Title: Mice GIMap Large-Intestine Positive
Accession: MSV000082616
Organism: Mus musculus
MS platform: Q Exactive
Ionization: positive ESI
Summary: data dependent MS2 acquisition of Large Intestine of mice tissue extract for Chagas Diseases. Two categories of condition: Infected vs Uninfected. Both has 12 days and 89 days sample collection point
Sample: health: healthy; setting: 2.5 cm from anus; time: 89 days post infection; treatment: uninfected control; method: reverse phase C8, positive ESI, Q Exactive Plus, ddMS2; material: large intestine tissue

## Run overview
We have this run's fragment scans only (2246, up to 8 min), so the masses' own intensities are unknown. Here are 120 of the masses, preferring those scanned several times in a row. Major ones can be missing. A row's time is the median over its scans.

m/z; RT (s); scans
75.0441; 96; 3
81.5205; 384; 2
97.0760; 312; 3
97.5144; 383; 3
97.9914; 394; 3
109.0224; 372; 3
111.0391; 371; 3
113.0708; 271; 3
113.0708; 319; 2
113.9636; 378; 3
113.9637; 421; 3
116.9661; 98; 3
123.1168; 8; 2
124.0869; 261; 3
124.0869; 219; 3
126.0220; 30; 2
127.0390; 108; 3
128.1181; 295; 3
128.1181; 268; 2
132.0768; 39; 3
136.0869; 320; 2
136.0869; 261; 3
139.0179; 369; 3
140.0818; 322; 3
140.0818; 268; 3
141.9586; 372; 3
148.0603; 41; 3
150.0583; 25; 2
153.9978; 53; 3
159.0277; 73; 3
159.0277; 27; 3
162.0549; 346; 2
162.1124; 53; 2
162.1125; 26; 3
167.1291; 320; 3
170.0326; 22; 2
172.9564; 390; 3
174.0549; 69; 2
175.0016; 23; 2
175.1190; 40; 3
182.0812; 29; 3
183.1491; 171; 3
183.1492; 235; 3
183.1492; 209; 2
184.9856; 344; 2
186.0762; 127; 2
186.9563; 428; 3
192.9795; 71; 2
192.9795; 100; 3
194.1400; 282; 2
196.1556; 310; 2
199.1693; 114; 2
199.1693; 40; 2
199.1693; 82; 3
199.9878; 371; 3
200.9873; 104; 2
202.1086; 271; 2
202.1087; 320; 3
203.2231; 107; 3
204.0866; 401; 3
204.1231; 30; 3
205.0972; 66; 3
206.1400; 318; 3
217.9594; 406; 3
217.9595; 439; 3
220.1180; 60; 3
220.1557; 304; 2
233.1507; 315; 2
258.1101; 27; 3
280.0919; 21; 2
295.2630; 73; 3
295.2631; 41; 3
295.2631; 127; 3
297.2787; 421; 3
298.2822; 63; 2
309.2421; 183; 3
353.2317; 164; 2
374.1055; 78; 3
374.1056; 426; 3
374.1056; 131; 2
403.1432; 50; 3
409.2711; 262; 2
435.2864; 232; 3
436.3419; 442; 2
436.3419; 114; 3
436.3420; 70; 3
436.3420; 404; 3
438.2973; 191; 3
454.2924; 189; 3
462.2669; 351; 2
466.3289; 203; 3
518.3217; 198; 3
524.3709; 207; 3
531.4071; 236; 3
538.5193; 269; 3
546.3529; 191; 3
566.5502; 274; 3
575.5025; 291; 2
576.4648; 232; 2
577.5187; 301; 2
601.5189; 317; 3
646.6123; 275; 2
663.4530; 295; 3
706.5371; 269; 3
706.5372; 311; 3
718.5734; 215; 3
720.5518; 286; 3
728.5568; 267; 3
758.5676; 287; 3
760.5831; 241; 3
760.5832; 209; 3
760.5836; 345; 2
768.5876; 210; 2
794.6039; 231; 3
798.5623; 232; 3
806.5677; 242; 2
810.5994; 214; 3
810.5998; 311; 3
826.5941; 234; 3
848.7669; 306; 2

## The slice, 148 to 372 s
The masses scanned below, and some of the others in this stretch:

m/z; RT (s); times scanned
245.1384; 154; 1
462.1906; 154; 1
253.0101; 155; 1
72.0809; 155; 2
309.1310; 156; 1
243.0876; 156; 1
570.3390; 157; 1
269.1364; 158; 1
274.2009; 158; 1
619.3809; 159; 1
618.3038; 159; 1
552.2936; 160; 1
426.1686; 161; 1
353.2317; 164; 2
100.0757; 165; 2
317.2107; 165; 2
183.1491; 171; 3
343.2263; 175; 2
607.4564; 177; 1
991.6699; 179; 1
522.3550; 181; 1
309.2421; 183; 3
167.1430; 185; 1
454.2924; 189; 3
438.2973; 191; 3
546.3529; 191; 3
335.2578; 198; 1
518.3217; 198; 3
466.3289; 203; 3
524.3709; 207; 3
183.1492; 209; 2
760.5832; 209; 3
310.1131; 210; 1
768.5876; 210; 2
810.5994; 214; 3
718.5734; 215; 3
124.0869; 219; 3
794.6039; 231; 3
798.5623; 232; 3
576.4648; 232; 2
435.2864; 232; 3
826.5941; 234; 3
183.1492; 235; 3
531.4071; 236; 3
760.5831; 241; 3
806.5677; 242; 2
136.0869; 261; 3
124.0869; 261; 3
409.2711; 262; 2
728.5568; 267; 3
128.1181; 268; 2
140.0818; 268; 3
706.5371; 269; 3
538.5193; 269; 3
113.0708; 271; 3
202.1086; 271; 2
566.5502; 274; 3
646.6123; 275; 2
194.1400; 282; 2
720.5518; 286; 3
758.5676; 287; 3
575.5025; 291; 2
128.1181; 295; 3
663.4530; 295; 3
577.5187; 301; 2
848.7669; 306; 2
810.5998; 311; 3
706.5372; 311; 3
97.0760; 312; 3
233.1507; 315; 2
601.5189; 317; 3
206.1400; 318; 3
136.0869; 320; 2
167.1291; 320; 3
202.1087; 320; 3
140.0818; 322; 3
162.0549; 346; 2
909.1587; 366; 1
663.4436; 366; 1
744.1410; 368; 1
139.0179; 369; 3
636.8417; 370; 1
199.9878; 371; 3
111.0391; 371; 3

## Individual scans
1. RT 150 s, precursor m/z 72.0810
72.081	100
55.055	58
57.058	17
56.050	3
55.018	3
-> The ion is C4H10N+. May be an in-source fragment.
Peak formulas, by exact mass:
m/z 55.055 C4H7+ loss of NH3
m/z 56.050 C3H6N+ loss of CH4
m/z 72.081 C4H10N+ (precursor)

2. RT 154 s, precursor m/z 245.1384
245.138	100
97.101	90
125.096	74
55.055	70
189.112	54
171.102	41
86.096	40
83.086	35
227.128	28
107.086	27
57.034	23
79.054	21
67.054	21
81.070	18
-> Losses from the precursor: H2O to 227.128, C6H10O5 to 83.086. Low-mass fragments fit 171.102 C9H15O3+, 125.096 C8H13O+, 107.086 C8H11+, 97.101 C7H13+, 86.096 C5H12N+, 83.086 C6H11+, 81.070 C6H9+, 79.054 C6H7+, 67.054 C5H7+, 57.034 C3H5O+, 55.055 C4H7+. Often a marker: 86.096 (leucine or isoleucine immonium); isomers are possible. No formula scored well. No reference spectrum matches.

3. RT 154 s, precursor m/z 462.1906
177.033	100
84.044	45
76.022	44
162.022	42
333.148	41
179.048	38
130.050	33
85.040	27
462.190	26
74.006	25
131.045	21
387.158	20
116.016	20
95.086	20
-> Likely formula C19H31N3O8S ([M+H]+, ion C19H32N3O8S+). Class: Carboxylic acids and derivatives.
Peak formulas, by exact mass:
m/z 74.006 C2H4NS+
m/z 76.022 C2H6NS+
m/z 84.044 C4H6NO+
m/z 85.040 C3H5N2O+
m/z 95.086 C7H11+
m/z 116.016 C4H6NOS+
m/z 130.050 C5H8NO3+
m/z 131.045 C4H7N2O3+
m/z 162.022 C5H8NO3S+
m/z 333.148 C14H25N2O5S+ loss of C5H7NO3
m/z 387.158 C17H27N2O6S+ loss of C2H5NO2
m/z 462.190 C19H32N3O8S+ (precursor)
Chance of each structure for C19H31N3O8S [M+H]+:
CCCCCC1OC(=O)CC1SCC(NC(=O)CCC(N)C(=O)O)C(=O)NCC(=O)O (in silico) 0.08
CCCCC=CC(CC(=O)O)SCC(NC(=O)CCC(N)C(=O)O)C(=O)NCC(=O)O (in silico) 0.03
not listed 0.89

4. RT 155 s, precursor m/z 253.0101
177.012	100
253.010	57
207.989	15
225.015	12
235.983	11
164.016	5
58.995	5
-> Tentatively Oc1ccc2nc(C3=NC(O)CS3)sc2c1 (C10H8N2O2S2, [M+H]+). Class: Benzothiazoles.
Peak formulas, by exact mass:
m/z 58.995 C2H3S+ loss of C8H6N2O2S
m/z 164.016 C8H6NOS+ loss of C2H3NOS
m/z 177.012 C8H5N2OS+ loss of C2H4OS
m/z 207.989 C9H6NOS2+ loss of CH3NO
m/z 225.015 C9H9N2OS2+ loss of CO
m/z 235.983 C10H6NO2S2+ loss of NH3
m/z 253.010 C10H9N2O2S2+ (precursor)
Chance of each structure for C10H8N2O2S2 [M+H]+:
Oc1ccc2nc(C3=NC(O)CS3)sc2c1 0.63
Oc1cccc2sc(C3=NC(O)CS3)nc12 (in silico) 0.03
not listed 0.34

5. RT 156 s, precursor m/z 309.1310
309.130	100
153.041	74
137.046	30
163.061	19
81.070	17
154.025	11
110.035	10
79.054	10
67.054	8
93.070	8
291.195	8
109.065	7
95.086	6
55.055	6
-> The ion is C14H22NaO6+. This ion alone may not settle the call.

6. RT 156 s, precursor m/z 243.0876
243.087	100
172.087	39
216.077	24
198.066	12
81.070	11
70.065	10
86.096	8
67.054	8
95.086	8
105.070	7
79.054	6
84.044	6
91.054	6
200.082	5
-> Likely lumichrome, Cc1cc2nc3[nH]c(=O)[nH]c(=O)c3nc2cc1C (C12H10N4O2, [M+H]+). Class: Pteridines and derivatives.
Peak formulas, by exact mass:
m/z 67.054 C5H7+ loss of C7H4N4O2
m/z 79.054 C6H7+ loss of C6H4N4O2
m/z 84.044 C4H6NO+ loss of C8H5N3O
m/z 91.054 C7H7+ loss of C5H4N4O2
m/z 105.070 C8H9+ loss of C4H2N4O2
m/z 172.087 C10H10N3+ loss of C2HNO2
m/z 198.066 C11H8N3O+ loss of CH3NO
m/z 200.082 C11H10N3O+ loss of HNCO
m/z 216.077 C11H10N3O2+ loss of HCN
m/z 243.087 C12H11N4O2+ (precursor)
Chance of each structure for C12H10N4O2 [M+H]+:
lumichrome, Cc1cc2nc3[nH]c(=O)[nH]c(=O)c3nc2cc1C 0.82
not listed 0.18

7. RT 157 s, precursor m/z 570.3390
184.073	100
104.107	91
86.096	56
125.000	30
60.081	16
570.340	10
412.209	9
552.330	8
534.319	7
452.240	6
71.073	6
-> Tentatively the lipid LPC 18:1;O3 (C26H52NO10P, [M+H]+). This scan alone may not settle the call.
Peak formulas, by exact mass:
m/z 60.081 C3H10N+
m/z 86.096 C5H12N+
m/z 104.107 C5H14NO+
m/z 125.000 C2H6O4P+
m/z 184.073 C5H15NO4P+
m/z 412.209 C17H35NO8P+ loss of C9H18O2
m/z 452.240 C20H39NO8P+ loss of C6H14O2
m/z 534.319 C26H49NO8P+ loss of 2 H2O
m/z 552.330 C26H51NO9P+ loss of H2O
m/z 570.340 C26H53NO10P+ (precursor)

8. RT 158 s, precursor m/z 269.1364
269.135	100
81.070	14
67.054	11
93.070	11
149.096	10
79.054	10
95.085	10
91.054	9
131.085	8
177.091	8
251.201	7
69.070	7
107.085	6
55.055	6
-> Low-mass fragments fit 149.096 C10H13O+, 131.085 C10H11+, 107.085 C8H11+, 95.085 C7H11+, 93.070 C7H9+, 91.054 C7H7+, 81.070 C6H9+, 79.054 C6H7+, 69.070 C5H9+, 67.054 C5H7+, 55.055 C4H7+. Often a marker: 91.054 (benzyl or tropylium); isomers are possible. No formula scored well. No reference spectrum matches.

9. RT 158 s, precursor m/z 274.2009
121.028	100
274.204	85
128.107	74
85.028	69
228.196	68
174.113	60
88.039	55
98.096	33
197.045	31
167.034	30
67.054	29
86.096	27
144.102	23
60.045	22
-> Losses from the precursor: CH2O2 to 228.196. Low-mass fragments fit 174.113 C8H16NO3+, 144.102 C7H14NO2+, 128.107 C7H14NO+, 98.096 C6H12N+, 88.039 C3H6NO2+, 86.096 C5H12N+, 85.028 C4H5O2+, 67.054 C5H7+, 60.045 C2H6NO+. Often a marker: 86.096 (leucine or isoleucine immonium); isomers are possible. No formula scored well. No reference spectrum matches.

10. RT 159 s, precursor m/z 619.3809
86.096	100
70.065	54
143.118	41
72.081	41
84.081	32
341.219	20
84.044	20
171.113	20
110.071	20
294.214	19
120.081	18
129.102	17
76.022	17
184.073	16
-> Likely formula C31H50N6O7 ([M+H]+, ion C31H51N6O7+). Class: Polypeptides.
Peak formulas, by exact mass:
m/z 70.065 C4H8N+
m/z 72.081 C4H10N+
m/z 84.044 C4H6NO+
m/z 84.081 C5H10N+
m/z 86.096 C5H12N+
m/z 110.071 C5H8N3+
m/z 120.081 C8H10N+
m/z 129.102 C6H13N2O+
m/z 143.118 C7H15N2O+
m/z 171.113 C8H15N2O2+
m/z 294.214 C11H28N5O4+
m/z 341.219 C16H29N4O4+

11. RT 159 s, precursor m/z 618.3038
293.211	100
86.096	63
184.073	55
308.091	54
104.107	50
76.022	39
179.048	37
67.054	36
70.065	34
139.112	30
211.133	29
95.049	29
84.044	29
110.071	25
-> Low-mass fragments fit 139.112 C9H15O+, 110.071 C5H8N3+, 104.107 C5H14NO+, 95.049 C6H7O+, 86.096 C5H12N+, 84.044 C4H6NO+, 70.065 C4H8N+, 67.054 C5H7+. Often a marker: 110.071 (histidine immonium), 104.107 (choline), 84.044 (glutamate or glutamine fragment); isomers are possible. No formula scored well. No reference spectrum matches.

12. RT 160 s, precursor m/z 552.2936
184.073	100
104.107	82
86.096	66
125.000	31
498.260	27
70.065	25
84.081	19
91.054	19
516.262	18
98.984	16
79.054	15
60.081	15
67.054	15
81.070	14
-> Tentatively the lipid PS 19:1 (C25H46NO10P, [M+H]+). This spectrum alone may not be enough to confirm it.
Peak formulas, by exact mass:
m/z 60.081 C3H10N+
m/z 67.054 C5H7+
m/z 70.065 C4H8N+
m/z 79.054 C6H7+
m/z 81.070 C6H9+
m/z 84.081 C5H10N+
m/z 86.096 C5H12N+
m/z 91.054 C7H7+
m/z 98.984 H4O4P+
m/z 104.107 C5H14NO+
m/z 125.000 C2H6O4P+
m/z 184.073 C5H15NO4P+
m/z 498.260 C25H41NO7P+ loss of 3 H2O

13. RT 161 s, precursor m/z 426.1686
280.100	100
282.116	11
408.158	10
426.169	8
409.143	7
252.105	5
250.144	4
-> Tentative composition C19H28N3O6S+.
Peak formulas, by exact mass:
m/z 250.144 C14H20NO3+ loss of C5H8N2O3S
m/z 252.105 C13H18NO2S+ loss of C6H10N2O4
m/z 280.100 C14H18NO3S+ loss of C5H10N2O3
m/z 282.116 C14H20NO3S+ loss of C5H8N2O3
m/z 408.158 C19H26N3O5S+ loss of H2O
m/z 409.143 C19H25N2O6S+ loss of NH3
m/z 426.169 C19H28N3O6S+ (precursor)
Chance of each structure for C19H27N3O6S [M+H]+:
NC(CCC(=O)NC(CSCCCc1ccccc1)C(=O)NCC(=O)O)C(=O)O 0.18
not listed 0.82

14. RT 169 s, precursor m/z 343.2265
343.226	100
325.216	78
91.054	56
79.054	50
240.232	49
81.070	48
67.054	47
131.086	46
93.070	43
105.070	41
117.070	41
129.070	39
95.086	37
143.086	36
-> The ion is C22H31O3+.
Peak formulas, by exact mass:
m/z 67.054 C5H7+
m/z 79.054 C6H7+
m/z 81.070 C6H9+
m/z 91.054 C7H7+
m/z 93.070 C7H9+
m/z 95.086 C7H11+
m/z 105.070 C8H9+
m/z 117.070 C9H9+
m/z 129.070 C10H9+
m/z 131.086 C10H11+
m/z 143.086 C11H11+
m/z 325.216 C22H29O2+ loss of H2O
m/z 343.226 C22H31O3+ (precursor)

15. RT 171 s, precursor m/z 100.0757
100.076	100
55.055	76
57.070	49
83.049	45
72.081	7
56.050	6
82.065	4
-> The ion is C5H10NO+.
Peak formulas, by exact mass:
m/z 55.055 C4H7+ loss of CH3NO
m/z 56.050 C3H6N+ loss of C2H4O
m/z 57.070 C4H9+ loss of HNCO
m/z 72.081 C4H10N+ loss of CO
m/z 82.065 C5H8N+ loss of H2O
m/z 83.049 C5H7O+ loss of NH3
m/z 100.076 C5H10NO+ (precursor)

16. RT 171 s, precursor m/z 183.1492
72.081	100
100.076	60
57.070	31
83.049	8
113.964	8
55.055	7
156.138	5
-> The ion is C10H19N2O+.
Peak formulas, by exact mass:
m/z 55.055 C4H7+ loss of C6H12N2O
m/z 57.070 C4H9+ loss of C6H10N2O
m/z 72.081 C4H10N+ loss of C6H9NO
m/z 83.049 C5H7O+ loss of C5H12N2
m/z 100.076 C5H10NO+ loss of C5H9N
m/z 156.138 C9H18NO+ loss of HCN

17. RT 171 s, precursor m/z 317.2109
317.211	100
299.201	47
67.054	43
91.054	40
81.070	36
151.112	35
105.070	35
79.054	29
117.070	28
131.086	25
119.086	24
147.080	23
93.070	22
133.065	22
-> The ion is C20H29O3+.
Peak formulas, by exact mass:
m/z 67.054 C5H7+
m/z 79.054 C6H7+
m/z 81.070 C6H9+
m/z 91.054 C7H7+
m/z 93.070 C7H9+
m/z 105.070 C8H9+
m/z 117.070 C9H9+
m/z 119.086 C9H11+ loss of C11H18O3
m/z 131.086 C10H11+ loss of C10H18O3
m/z 133.065 C9H9O+ loss of C11H20O2
m/z 147.080 C10H11O+ loss of C10H18O2
m/z 151.112 C10H15O+ loss of C10H14O2
m/z 299.201 C20H27O2+ loss of H2O
m/z 317.211 C20H29O3+ (precursor)

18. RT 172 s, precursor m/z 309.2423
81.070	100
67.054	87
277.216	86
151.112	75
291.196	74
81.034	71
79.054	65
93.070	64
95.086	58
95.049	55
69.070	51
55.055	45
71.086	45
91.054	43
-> The ion is C19H33O3+. Class: Fatty Acyls.
Peak formulas, by exact mass:
m/z 55.055 C4H7+
m/z 67.054 C5H7+
m/z 69.070 C5H9+
m/z 71.086 C5H11+
m/z 79.054 C6H7+
m/z 81.034 C5H5O+
m/z 81.070 C6H9+
m/z 91.054 C7H7+
m/z 93.070 C7H9+
m/z 95.049 C6H7O+
m/z 95.086 C7H11+
m/z 151.112 C10H15O+ loss of C9H18O2
m/z 277.216 C18H29O2+ loss of CH4O

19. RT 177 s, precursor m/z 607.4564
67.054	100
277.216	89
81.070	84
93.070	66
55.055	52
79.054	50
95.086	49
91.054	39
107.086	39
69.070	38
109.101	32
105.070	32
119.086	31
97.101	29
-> Low-mass fragments fit 119.086 C9H11+, 109.101 C8H13+, 107.086 C8H11+, 105.070 C8H9+, 97.101 C7H13+, 95.086 C7H11+, 93.070 C7H9+, 91.054 C7H7+, 81.070 C6H9+, 79.054 C6H7+, 69.070 C5H9+, 67.054 C5H7+, 55.055 C4H7+. Often a marker: 91.054 (benzyl or tropylium); isomers are possible. No formula scored well. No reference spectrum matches.

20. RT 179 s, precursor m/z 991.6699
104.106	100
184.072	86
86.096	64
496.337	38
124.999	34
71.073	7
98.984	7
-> The ion is C48H101N2O14P2+. Class: Glycerophospholipids.
Peak formulas, by exact mass:
m/z 86.096 C5H12N+
m/z 98.984 H4O4P+
m/z 104.106 C5H14NO+

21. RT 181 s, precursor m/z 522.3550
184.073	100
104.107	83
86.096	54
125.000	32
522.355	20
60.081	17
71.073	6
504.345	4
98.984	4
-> Fragments are those of a lysophosphatidylcholine. Mass fits LPC 18:1, C26H52NO7P, as [M+H]+.
Peak formulas, by exact mass:
m/z 60.081 C3H10N+
m/z 86.096 C5H12N+
m/z 98.984 H4O4P+
m/z 104.107 C5H14NO+
m/z 125.000 C2H6O4P+
m/z 184.073 C5H15NO4P+
m/z 504.345 C26H51NO6P+ loss of H2O
m/z 522.355 C26H53NO7P+ (precursor)

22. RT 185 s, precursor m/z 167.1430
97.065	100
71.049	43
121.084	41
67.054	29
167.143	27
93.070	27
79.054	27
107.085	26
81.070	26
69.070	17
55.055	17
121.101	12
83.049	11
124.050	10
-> Likely formula C11H18O ([M+H]+, ion C11H19O+).
Peak formulas, by exact mass:
m/z 55.055 C4H7+ loss of C7H12O
m/z 67.054 C5H7+ loss of C6H12O
m/z 69.070 C5H9+ loss of C6H10O
m/z 71.049 C4H7O+ loss of C7H12
m/z 79.054 C6H7+ loss of C5H12O
m/z 81.070 C6H9+ loss of C5H10O
m/z 83.049 C5H7O+ loss of C6H12
m/z 93.070 C7H9+ loss of C4H10O
m/z 97.065 C6H9O+ loss of C5H10
m/z 107.085 C8H11+ loss of C3H8O
m/z 121.101 C9H13+ loss of C2H6O
m/z 167.143 C11H19O+ (precursor)
Chance of each structure for C11H18O [M+H]+:
undeca-1,3,5-trien-1-ol, CCCCCC=CC=CC=CO 0.18
undec-1-yn-5-one, C#CCCC(=O)CCCCCC 0.08
undeca-3,5-dien-2-one, CCCCCC=CC=CC(C)=O 0.08
not listed 0.66

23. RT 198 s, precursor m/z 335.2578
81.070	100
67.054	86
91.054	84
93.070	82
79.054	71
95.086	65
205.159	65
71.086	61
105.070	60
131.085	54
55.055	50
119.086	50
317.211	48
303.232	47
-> Tentatively the lipid MG 18:3 (C21H36O4, [M+H-H2O]+).
Peak formulas, by exact mass:
m/z 55.055 C4H7+
m/z 67.054 C5H7+
m/z 71.086 C5H11+
m/z 79.054 C6H7+
m/z 81.070 C6H9+
m/z 91.054 C7H7+
m/z 93.070 C7H9+
m/z 95.086 C7H11+
m/z 105.070 C8H9+
m/z 119.086 C9H11+
m/z 131.085 C10H11+
m/z 205.159 C14H21O+ loss of C7H14O2
m/z 303.232 C20H31O2+ loss of CH4O

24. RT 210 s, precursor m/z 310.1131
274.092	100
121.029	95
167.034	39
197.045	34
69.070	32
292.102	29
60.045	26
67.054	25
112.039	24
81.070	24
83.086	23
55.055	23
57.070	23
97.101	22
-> Tentatively N-acetylneuraminate, CC(=O)NC1C(O)CC(O)(C(=O)O)OC1C(O)C(O)CO or a related isomer (C11H19NO9, [M+H]+). Class: Organooxygen compounds.
Peak formulas, by exact mass:
m/z 55.055 C4H7+
m/z 57.070 C4H9+
m/z 60.045 C2H6NO+
m/z 67.054 C5H7+
m/z 69.070 C5H9+
m/z 81.070 C6H9+
m/z 83.086 C6H11+
m/z 97.101 C7H13+
m/z 112.039 C5H6NO2+ loss of C6H14O7
m/z 121.029 C7H5O2+
m/z 167.034 C8H7O4+
m/z 197.045 C9H9O5+
m/z 274.092 C11H16NO7+ loss of 2 H2O
m/z 292.102 C11H18NO8+ loss of H2O
Chance of each structure for C11H19NO9 [M+H]+:
N-acetylneuraminate, CC(=O)NC1C(O)CC(O)(C(=O)O)OC1C(O)C(O)CO 0.38
Aceneuramic acid, CC(=O)NC(C(O)CC(=O)C(=O)O)C(O)C(O)C(O)CO 0.21
CC(=O)NC1C(O)CC(O)(C(=O)O)OC(CO)C(O)C1O 0.06
CC(=O)NC(C(O)C(O)CO)C1OC(O)(C(=O)O)CC1O 0.05
CC(=O)NC1C(O)CC(O)(C(=O)O)OC(C(O)CO)C1O 0.05
not listed 0.25

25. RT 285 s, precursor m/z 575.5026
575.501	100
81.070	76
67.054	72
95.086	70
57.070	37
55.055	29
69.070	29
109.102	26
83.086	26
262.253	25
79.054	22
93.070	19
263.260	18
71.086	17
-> Tentative composition C37H67O4+. This spectrum alone may not be enough to confirm it.
Peak formulas, by exact mass:
m/z 55.055 C4H7+
m/z 57.070 C4H9+
m/z 67.054 C5H7+
m/z 69.070 C5H9+
m/z 71.086 C5H11+
m/z 79.054 C6H7+
m/z 81.070 C6H9+
m/z 83.086 C6H11+
m/z 93.070 C7H9+
m/z 95.086 C7H11+
m/z 109.102 C8H13+
m/z 575.501 C37H67O4+ (precursor)

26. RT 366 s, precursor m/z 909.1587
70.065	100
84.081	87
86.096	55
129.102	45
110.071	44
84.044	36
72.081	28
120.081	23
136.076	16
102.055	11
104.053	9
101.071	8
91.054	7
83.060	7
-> Low-mass fragments fit 136.076 C8H10NO+, 129.102 C6H13N2O+, 120.081 C8H10N+, 110.071 C5H8N3+, 102.055 C4H8NO2+, 101.071 C4H9N2O+, 91.054 C7H7+, 86.096 C5H12N+, 84.081 C5H10N+, 84.044 C4H6NO+, 83.060 C4H7N2+, 72.081 C4H10N+, 70.065 C4H8N+. Often a marker: 136.076 (tyrosine immonium), 120.081 (phenylalanine immonium), 110.071 (histidine immonium); isomers are possible. No formula scored well. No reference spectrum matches.

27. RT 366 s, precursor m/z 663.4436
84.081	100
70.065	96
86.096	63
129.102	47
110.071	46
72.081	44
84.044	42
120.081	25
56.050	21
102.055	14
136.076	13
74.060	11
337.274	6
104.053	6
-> Low-mass fragments fit 136.076 C8H10NO+, 129.102 C6H13N2O+, 120.081 C8H10N+, 110.071 C5H8N3+, 102.055 C4H8NO2+, 86.096 C5H12N+, 84.081 C5H10N+, 84.044 C4H6NO+, 74.060 C3H8NO+, 72.081 C4H10N+, 70.065 C4H8N+, 56.050 C3H6N+. Often a marker: 120.081 (phenylalanine immonium), 110.071 (histidine immonium), 86.096 (leucine or isoleucine immonium); isomers are possible. Candidate ion formulas, none certain: C34H59N6O7+ 0.33. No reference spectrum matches.

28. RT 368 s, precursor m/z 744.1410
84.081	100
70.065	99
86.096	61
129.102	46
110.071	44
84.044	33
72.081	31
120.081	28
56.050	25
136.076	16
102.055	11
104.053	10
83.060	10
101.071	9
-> Low-mass fragments fit 136.076 C8H10NO+, 129.102 C6H13N2O+, 120.081 C8H10N+, 110.071 C5H8N3+, 102.055 C4H8NO2+, 101.071 C4H9N2O+, 86.096 C5H12N+, 84.081 C5H10N+, 84.044 C4H6NO+, 83.060 C4H7N2+, 72.081 C4H10N+, 70.065 C4H8N+, 56.050 C3H6N+. Often a marker: 136.076 (tyrosine immonium), 120.081 (phenylalanine immonium), 110.071 (histidine immonium); isomers are possible. No formula scored well. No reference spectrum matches.

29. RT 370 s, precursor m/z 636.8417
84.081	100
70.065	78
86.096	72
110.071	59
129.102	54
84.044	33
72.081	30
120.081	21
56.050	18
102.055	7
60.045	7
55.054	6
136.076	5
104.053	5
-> Low-mass fragments fit 136.076 C8H10NO+, 129.102 C6H13N2O+, 120.081 C8H10N+, 110.071 C5H8N3+, 102.055 C4H8NO2+, 86.096 C5H12N+, 84.081 C5H10N+, 84.044 C4H6NO+, 72.081 C4H10N+, 70.065 C4H8N+, 60.045 C2H6NO+, 56.050 C3H6N+, 55.054 C4H7+. Often a marker: 120.081 (phenylalanine immonium), 110.071 (histidine immonium), 86.096 (leucine or isoleucine immonium); isomers are possible. No formula scored well. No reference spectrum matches.

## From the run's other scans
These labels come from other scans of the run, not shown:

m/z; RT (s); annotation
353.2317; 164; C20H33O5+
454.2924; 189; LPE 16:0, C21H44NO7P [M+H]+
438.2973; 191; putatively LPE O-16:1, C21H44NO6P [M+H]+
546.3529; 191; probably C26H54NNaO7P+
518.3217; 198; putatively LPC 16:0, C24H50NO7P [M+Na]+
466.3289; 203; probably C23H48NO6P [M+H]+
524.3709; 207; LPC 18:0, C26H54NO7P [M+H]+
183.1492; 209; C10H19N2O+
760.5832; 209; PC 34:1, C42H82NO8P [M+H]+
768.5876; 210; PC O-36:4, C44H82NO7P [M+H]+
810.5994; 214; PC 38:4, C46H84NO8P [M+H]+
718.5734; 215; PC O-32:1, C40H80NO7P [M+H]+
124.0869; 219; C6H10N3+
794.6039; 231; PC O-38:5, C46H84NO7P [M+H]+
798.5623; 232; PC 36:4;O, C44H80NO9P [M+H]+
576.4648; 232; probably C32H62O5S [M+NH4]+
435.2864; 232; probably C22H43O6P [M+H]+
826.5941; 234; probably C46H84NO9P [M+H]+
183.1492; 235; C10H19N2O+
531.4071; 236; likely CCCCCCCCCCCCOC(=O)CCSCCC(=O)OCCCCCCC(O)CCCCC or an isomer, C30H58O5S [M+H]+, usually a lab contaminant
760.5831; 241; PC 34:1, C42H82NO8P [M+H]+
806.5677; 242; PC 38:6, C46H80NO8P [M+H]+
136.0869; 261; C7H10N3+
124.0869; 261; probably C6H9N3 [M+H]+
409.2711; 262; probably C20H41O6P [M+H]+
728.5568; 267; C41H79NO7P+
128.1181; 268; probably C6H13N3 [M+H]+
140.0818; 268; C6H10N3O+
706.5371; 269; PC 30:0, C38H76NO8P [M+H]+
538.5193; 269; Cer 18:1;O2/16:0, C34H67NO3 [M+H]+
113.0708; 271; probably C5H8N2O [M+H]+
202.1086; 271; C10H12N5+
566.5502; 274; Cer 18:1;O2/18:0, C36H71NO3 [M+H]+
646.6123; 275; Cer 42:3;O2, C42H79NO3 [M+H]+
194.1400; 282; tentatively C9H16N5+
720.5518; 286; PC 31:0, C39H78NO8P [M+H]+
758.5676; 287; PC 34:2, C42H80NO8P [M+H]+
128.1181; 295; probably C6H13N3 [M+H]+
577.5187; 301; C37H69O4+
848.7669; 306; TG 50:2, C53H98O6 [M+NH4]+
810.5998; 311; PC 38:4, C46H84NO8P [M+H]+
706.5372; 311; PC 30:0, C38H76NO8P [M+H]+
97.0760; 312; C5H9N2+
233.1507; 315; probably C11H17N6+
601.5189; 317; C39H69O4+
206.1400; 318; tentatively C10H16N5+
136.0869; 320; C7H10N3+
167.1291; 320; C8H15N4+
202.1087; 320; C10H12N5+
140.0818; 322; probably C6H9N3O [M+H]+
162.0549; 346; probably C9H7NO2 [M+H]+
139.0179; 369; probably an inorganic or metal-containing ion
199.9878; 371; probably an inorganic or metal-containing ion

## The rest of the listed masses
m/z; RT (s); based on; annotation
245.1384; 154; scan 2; no label
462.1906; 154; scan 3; probably C19H31N3O8S [M+H]+
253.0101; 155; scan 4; tentatively Oc1ccc2nc(C3=NC(O)CS3)sc2c1, C10H8N2O2S2 [M+H]+
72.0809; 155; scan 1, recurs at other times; C4H10N+ (perhaps background, or a peak's tail)
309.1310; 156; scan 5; probably C14H22NaO6+
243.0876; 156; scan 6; likely lumichrome, C12H10N4O2 [M+H]+
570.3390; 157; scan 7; tentatively LPC 18:1;O3, C26H52NO10P [M+H]+
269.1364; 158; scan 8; no label
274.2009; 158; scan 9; no label
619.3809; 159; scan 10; probably C31H50N6O7 [M+H]+
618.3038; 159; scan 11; no label
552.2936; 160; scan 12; tentatively PS 19:1, C25H46NO10P [M+H]+
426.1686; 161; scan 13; tentatively C19H28N3O6S+
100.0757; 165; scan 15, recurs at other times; C5H10NO+ (perhaps background, or a peak's tail)
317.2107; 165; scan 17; C20H29O3+
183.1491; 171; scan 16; C10H19N2O+
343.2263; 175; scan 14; C22H31O3+
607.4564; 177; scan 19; no label
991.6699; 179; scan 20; C48H101N2O14P2+
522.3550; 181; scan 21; LPC 18:1, C26H52NO7P [M+H]+
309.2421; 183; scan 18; C19H33O3+
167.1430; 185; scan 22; probably C11H18O [M+H]+
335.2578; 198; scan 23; tentatively MG 18:3, C21H36O4 [M+H-H2O]+
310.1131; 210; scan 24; tentatively N-acetylneuraminate or an isomer, C11H19NO9 [M+H]+
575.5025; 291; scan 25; tentatively C37H67O4+
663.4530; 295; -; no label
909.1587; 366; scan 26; no label
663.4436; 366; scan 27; no label
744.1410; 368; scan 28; no label
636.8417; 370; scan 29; no label
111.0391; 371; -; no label